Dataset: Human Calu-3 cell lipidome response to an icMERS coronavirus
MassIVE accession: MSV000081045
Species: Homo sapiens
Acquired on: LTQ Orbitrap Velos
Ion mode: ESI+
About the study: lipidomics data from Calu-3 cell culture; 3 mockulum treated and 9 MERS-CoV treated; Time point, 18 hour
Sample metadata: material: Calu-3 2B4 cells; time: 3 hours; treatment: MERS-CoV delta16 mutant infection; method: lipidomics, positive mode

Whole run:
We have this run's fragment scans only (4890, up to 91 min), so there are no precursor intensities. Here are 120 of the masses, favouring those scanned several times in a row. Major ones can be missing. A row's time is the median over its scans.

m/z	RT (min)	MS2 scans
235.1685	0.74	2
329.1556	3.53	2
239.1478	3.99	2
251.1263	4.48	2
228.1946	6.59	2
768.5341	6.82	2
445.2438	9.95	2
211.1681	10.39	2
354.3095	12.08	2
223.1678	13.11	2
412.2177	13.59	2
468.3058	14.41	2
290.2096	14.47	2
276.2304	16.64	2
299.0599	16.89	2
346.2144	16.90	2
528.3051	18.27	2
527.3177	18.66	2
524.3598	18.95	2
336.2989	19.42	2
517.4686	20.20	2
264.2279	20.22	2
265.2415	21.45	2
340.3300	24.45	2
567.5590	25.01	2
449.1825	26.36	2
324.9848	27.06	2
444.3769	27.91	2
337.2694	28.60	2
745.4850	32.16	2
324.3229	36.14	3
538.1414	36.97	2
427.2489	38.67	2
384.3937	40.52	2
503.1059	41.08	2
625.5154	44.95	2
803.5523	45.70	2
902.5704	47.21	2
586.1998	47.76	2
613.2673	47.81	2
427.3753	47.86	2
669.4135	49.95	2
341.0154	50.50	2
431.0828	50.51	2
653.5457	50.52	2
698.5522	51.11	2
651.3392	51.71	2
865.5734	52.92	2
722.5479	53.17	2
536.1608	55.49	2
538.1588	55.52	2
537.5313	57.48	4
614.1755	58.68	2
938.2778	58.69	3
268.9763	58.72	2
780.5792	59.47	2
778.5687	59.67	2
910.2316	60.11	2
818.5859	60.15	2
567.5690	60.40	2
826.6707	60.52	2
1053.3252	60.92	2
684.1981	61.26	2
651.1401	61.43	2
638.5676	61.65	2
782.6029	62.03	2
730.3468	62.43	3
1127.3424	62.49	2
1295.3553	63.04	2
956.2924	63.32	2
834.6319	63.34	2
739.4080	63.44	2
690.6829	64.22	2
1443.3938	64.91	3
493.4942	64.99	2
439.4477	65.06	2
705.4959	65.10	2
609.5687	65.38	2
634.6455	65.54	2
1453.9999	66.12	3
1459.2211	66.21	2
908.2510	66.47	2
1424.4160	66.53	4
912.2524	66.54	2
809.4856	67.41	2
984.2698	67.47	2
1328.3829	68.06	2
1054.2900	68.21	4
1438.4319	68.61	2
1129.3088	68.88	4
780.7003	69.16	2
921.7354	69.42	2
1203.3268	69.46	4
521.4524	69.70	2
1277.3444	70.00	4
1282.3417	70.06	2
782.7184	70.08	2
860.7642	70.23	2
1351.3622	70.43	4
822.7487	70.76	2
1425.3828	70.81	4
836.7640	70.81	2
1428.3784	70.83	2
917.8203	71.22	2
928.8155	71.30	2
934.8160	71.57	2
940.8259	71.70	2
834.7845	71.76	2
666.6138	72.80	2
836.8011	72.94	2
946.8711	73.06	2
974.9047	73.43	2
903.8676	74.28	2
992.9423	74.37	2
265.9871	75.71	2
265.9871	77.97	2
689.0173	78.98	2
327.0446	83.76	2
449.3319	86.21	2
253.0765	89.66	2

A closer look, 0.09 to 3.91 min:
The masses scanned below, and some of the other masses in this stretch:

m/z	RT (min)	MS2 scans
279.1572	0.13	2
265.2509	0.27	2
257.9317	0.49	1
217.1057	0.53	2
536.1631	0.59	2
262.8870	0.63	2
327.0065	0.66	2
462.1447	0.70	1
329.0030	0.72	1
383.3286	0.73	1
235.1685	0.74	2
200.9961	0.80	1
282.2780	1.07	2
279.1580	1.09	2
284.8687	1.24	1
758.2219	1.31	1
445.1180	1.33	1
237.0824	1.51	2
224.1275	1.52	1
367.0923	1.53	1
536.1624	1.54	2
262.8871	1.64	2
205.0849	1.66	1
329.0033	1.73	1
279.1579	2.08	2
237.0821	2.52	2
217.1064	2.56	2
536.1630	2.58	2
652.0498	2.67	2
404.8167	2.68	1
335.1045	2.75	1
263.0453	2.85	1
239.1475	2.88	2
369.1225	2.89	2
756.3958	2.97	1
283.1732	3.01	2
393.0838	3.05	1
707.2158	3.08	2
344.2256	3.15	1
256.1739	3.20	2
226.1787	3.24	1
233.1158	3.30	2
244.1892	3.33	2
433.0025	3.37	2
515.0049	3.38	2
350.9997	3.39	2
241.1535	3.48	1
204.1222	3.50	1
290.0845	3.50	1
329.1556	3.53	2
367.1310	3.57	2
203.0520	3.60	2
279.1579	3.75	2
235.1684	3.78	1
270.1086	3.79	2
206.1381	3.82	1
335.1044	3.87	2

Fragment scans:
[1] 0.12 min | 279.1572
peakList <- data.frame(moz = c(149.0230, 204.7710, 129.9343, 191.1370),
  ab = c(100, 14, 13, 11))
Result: C16H23O4+; most likely C16H22O4 as [M+H]+. No structure assigned. (p = 0.77). Class: Benzene and substituted derivatives.
Peak formulas, by exact mass:
149.0230 C8H5O3+
Ranked candidates for C16H22O4 [M+H]+:
Diisobutyl phthalate, CC(C)COC(=O)c1ccccc1C(=O)OCC(C)C (27%)
Octyl hydrogen phthalate, CCCCCCCCOC(=O)c1ccccc1C(=O)O (7%)
Dibutyl phthalate, CCCCOC(=O)c1ccccc1C(=O)OCCCC (7%)
2-Methyl butyl propyl phthalate, CCCOC(=O)c1ccccc1C(=O)OCC(C)CC (3%)
other (56%)

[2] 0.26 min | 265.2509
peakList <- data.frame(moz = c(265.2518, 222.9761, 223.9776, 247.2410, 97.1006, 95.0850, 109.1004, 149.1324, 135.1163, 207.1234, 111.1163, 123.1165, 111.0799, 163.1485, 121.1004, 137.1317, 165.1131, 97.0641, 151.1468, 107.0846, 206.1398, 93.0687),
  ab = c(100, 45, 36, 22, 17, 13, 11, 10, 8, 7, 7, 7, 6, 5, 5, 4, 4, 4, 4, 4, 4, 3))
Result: The ion is C18H33O+. (p = 1.00). Class: Fatty Acyls.
Peak formulas, by exact mass:
265.2518 C18H33O+ precursor
247.2410 C18H31+ (loss of H2O)
163.1485 C12H19+
151.1468 C11H19+
149.1324 C11H17+
137.1317 C10H17+
135.1163 C10H15+
123.1165 C9H15+
121.1004 C9H13+
111.1163 C8H15+
111.0799 C7H11O+
109.1004 C8H13+
107.0846 C8H11+
97.1006 C7H13+
97.0641 C6H9O+
95.0850 C7H11+
93.0687 C7H9+

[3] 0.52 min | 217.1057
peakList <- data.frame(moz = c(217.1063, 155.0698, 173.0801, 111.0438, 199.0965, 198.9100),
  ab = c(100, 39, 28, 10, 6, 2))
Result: Tentative composition C10H17O5+. The call may need more than this one scan. (p = 0.80).
Peak formulas, by exact mass:
217.1063 C10H17O5+ precursor
199.0965 C10H15O4+ (loss of H2O)
173.0801 C8H13O4+ (loss of C2H4O)
155.0698 C8H11O3+ (loss of C2H6O2)
111.0438 C6H7O2+
Ranked candidates:
bis(2-hydroxyethyl) hexanedioate, O=C(CCCCC(=O)OCCO)OCCO as [M+H-H2O]+ (10%)
Lactone G (AA-DEG), O=C1CCCCC(=O)OCCOCCO1 as [M+H]+ (10%)
6-[2-(2-hydroxyethoxy)ethoxy]-6-oxohexanoic acid, O=C(O)CCCCC(=O)OCCOCCO as [M+H-H2O]+ (7%)
other (73%)

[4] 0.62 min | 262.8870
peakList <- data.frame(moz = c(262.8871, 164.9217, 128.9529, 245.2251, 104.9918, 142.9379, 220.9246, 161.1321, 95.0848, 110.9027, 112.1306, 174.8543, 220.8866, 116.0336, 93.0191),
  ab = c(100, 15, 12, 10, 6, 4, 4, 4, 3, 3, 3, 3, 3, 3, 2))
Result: Likely inorganic or metal-containing ion. (p = 0.80)

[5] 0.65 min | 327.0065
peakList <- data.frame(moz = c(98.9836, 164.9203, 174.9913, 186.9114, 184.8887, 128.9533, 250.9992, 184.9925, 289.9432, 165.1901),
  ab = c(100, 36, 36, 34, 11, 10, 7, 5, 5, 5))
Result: Tentative composition C9H19Cl3O4P+. (p = 0.57). Class: Organic phosphoric acids and derivatives.
Ranked candidates for C9H18Cl3O4P [M+H]+:
Tris(1-chloro-2-propyl)phosphate, CC(CCl)OP(=O)(OC(C)CCl)OC(C)CCl (20%)
other (80%)

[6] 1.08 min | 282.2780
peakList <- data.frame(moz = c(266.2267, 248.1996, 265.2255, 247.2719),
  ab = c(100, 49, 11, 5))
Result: Tentative composition C18H36NO+. This scan alone may not settle the call. Much of the strong signal is not assigned to this ion.

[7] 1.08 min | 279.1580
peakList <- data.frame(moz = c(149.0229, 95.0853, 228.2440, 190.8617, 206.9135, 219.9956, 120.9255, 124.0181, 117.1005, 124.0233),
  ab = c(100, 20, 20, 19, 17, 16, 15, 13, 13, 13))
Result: C16H23O4+; most likely C16H22O4 as [M+H]+. No structure assigned.

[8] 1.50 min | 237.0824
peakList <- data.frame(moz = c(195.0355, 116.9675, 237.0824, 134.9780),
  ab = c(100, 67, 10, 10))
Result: Likely inorganic or metal-containing ion. (p = 0.93)

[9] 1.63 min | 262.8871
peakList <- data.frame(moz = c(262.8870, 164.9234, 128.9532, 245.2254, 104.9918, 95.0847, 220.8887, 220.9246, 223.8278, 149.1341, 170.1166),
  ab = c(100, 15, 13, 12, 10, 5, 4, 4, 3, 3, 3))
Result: Likely inorganic or metal-containing ion. This scan alone may not settle the call. (p = 0.78)

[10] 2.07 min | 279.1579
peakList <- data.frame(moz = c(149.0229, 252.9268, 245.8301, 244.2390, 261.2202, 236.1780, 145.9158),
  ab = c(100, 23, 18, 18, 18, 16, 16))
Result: C16H23O4+; most likely C16H22O4 as [M+H]+. No structure assigned.

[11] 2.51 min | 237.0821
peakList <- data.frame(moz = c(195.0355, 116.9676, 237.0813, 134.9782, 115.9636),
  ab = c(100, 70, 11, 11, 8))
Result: Likely inorganic or metal-containing ion. (p = 0.93)

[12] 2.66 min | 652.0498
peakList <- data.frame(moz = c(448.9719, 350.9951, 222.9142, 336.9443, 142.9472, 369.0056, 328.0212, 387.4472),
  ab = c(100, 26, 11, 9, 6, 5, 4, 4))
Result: Likely inorganic or metal-containing ion. (p = 0.80)

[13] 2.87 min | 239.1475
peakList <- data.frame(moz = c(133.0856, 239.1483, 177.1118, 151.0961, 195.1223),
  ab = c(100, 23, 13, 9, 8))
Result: [M+H]+ of C10H22O6; best candidate, uncertain: pentaethylene glycol, OCCOCCOCCOCCOCCO. (p = 0.68). Class: Organooxygen compounds.
Peak formulas, by exact mass:
239.1483 C10H23O6+ precursor
195.1223 C8H19O5+ (loss of C2H4O)
177.1118 C8H17O4+ (loss of C2H6O2)
151.0961 C6H15O4+ (loss of C4H8O2)
133.0856 C6H13O3+
Ranked candidates for C10H22O6 [M+H]+:
pentaethylene glycol, OCCOCCOCCOCCOCCO (68%)
other (32%)

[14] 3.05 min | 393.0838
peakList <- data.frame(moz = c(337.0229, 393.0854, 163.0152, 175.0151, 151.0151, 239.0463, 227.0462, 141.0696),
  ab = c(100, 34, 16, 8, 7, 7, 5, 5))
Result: Losses from the precursor: C4H8 to 337.0229. Candidate ion formulas, none certain: C20H19NaO5P+, score 0.10. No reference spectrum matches.

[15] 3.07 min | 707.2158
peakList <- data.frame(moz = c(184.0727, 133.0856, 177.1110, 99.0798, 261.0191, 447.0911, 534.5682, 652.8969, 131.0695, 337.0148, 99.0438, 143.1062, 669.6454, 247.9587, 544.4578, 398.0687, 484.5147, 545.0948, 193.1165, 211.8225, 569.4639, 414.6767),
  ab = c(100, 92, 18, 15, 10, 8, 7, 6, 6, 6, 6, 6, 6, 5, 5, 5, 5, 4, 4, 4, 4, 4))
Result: Low-mass fragments fit 143.1062 C8H15O2+, 133.0856 C6H13O3+, 99.0438 C5H7O2+. Possible markers: 133.0856 (polyethylene glycol unit). Candidate ion formulas, none certain: C37H36N2NaO11+, score 0.15. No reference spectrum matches.

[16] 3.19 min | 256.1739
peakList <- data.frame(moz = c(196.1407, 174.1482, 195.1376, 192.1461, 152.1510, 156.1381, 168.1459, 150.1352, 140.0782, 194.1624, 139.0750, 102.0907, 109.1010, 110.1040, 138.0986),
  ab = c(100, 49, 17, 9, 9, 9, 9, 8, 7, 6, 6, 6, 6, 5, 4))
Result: Low-mass fragments fit 156.1381 C9H18NO+, 109.1010 C8H13+. No formula scored well. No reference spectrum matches.

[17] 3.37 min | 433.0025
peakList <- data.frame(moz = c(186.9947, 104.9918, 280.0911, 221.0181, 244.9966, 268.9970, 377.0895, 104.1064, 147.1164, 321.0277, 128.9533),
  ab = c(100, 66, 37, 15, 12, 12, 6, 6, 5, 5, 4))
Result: Likely salt cluster ion: C10H15O10Na6+. (p = 0.50)

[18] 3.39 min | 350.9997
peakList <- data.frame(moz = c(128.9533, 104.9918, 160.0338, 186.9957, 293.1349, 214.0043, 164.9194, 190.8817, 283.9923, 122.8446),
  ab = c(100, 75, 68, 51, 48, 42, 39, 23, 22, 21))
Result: Likely salt cluster ion: C8H12O8Na5+. This scan alone may not settle the call. (p = 0.95)

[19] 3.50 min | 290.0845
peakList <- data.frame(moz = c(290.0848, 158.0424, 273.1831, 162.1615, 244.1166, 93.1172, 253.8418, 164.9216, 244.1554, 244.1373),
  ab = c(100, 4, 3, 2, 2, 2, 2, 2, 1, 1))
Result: Tentative composition C10H13N5NaO4+. Another ion of the same compound would help confirm this.

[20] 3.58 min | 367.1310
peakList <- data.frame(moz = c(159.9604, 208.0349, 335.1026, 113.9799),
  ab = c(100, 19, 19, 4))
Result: The ion is C17H23N2O5S+. This scan alone may not settle the call. Much of the strong signal is not assigned to this ion.

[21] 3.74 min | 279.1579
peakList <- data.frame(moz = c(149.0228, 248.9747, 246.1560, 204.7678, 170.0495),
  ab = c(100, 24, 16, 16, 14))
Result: C16H23O4+; most likely C16H22O4 as [M+H]+. No structure assigned. (p = 0.77). Class: Benzene and substituted derivatives.
Peak formulas, by exact mass:
149.0228 C8H5O3+
Ranked candidates for C16H22O4 [M+H]+:
Octyl hydrogen phthalate, CCCCCCCCOC(=O)c1ccccc1C(=O)O (26%)
Diisobutyl phthalate, CC(C)COC(=O)c1ccccc1C(=O)OCC(C)C (4%)
Dibutyl phthalate, CCCCOC(=O)c1ccccc1C(=O)OCCCC (3%)
other (67%)

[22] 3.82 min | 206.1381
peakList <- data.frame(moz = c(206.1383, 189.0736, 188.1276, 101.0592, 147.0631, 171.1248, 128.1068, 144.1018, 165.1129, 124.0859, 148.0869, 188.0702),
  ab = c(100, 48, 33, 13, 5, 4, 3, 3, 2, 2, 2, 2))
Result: Tentative composition C9H20NO4+. This scan alone may not settle the call.

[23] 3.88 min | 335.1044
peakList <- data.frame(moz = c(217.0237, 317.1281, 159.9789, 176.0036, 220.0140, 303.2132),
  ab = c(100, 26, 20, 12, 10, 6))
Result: Likely Penicillin G, CC1(C)SC2C(NC(=O)Cc3ccccc3)C(=O)N2C1C(=O)O or a close isomer (C16H18N2O4S, [M+H]+). This scan alone may not settle the call. (p = 0.83)

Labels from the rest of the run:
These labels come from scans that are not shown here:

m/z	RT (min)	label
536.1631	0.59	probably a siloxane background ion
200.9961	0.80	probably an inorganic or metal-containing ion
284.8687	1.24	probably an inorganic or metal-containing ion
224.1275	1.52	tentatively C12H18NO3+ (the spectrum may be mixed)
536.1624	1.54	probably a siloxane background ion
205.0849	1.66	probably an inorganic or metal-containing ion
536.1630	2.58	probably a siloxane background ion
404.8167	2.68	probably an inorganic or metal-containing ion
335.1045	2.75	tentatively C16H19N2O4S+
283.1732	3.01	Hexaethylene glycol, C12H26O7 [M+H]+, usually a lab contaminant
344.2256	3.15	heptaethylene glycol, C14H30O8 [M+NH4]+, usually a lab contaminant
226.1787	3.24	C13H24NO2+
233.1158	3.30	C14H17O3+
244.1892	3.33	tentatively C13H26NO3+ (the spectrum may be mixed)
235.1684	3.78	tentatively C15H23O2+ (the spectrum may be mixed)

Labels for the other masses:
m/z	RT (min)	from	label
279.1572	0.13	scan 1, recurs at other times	probably C16H22O4 [M+H]+ (perhaps background, or a peak's tail)
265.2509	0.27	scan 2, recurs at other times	C18H33O+ (perhaps background, or a peak's tail)
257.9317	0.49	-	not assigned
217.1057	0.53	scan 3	tentatively C10H17O5+
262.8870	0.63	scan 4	probably an inorganic or metal-containing ion
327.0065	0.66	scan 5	tentatively C9H19Cl3O4P+
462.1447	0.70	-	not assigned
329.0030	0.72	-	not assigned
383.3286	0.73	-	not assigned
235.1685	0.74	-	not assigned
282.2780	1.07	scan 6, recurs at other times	tentatively C18H36NO+ (the spectrum may be mixed) (perhaps background, or a peak's tail)
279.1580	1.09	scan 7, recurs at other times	probably C16H22O4 [M+H]+ (perhaps background, or a peak's tail)
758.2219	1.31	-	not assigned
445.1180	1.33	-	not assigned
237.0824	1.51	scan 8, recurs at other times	probably an inorganic or metal-containing ion (perhaps background, or a peak's tail)
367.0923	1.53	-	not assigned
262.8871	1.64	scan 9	probably an inorganic or metal-containing ion
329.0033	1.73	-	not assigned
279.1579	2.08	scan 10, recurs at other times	probably C16H22O4 [M+H]+ (perhaps background, or a peak's tail)
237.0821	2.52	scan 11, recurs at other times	probably an inorganic or metal-containing ion (perhaps background, or a peak's tail)
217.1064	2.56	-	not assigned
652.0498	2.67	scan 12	probably an inorganic or metal-containing ion
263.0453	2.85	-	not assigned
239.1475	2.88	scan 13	tentatively pentaethylene glycol, C10H22O6 [M+H]+, usually a lab contaminant
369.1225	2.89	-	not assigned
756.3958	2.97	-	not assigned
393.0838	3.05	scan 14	not assigned
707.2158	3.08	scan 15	not assigned
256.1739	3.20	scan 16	not assigned
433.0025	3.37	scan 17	probably a salt cluster ion
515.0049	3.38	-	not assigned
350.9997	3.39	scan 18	probably a salt cluster ion
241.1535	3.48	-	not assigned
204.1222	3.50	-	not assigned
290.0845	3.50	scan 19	tentatively C10H13N5NaO4+
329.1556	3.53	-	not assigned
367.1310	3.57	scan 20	probably C17H23N2O5S+ (the spectrum may be mixed)
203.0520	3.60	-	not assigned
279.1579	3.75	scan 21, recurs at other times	probably C16H22O4 [M+H]+ (perhaps background, or a peak's tail)
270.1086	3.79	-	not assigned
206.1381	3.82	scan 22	tentatively C9H20NO4+
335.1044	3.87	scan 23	likely Penicillin G or an isomer, C16H18N2O4S [M+H]+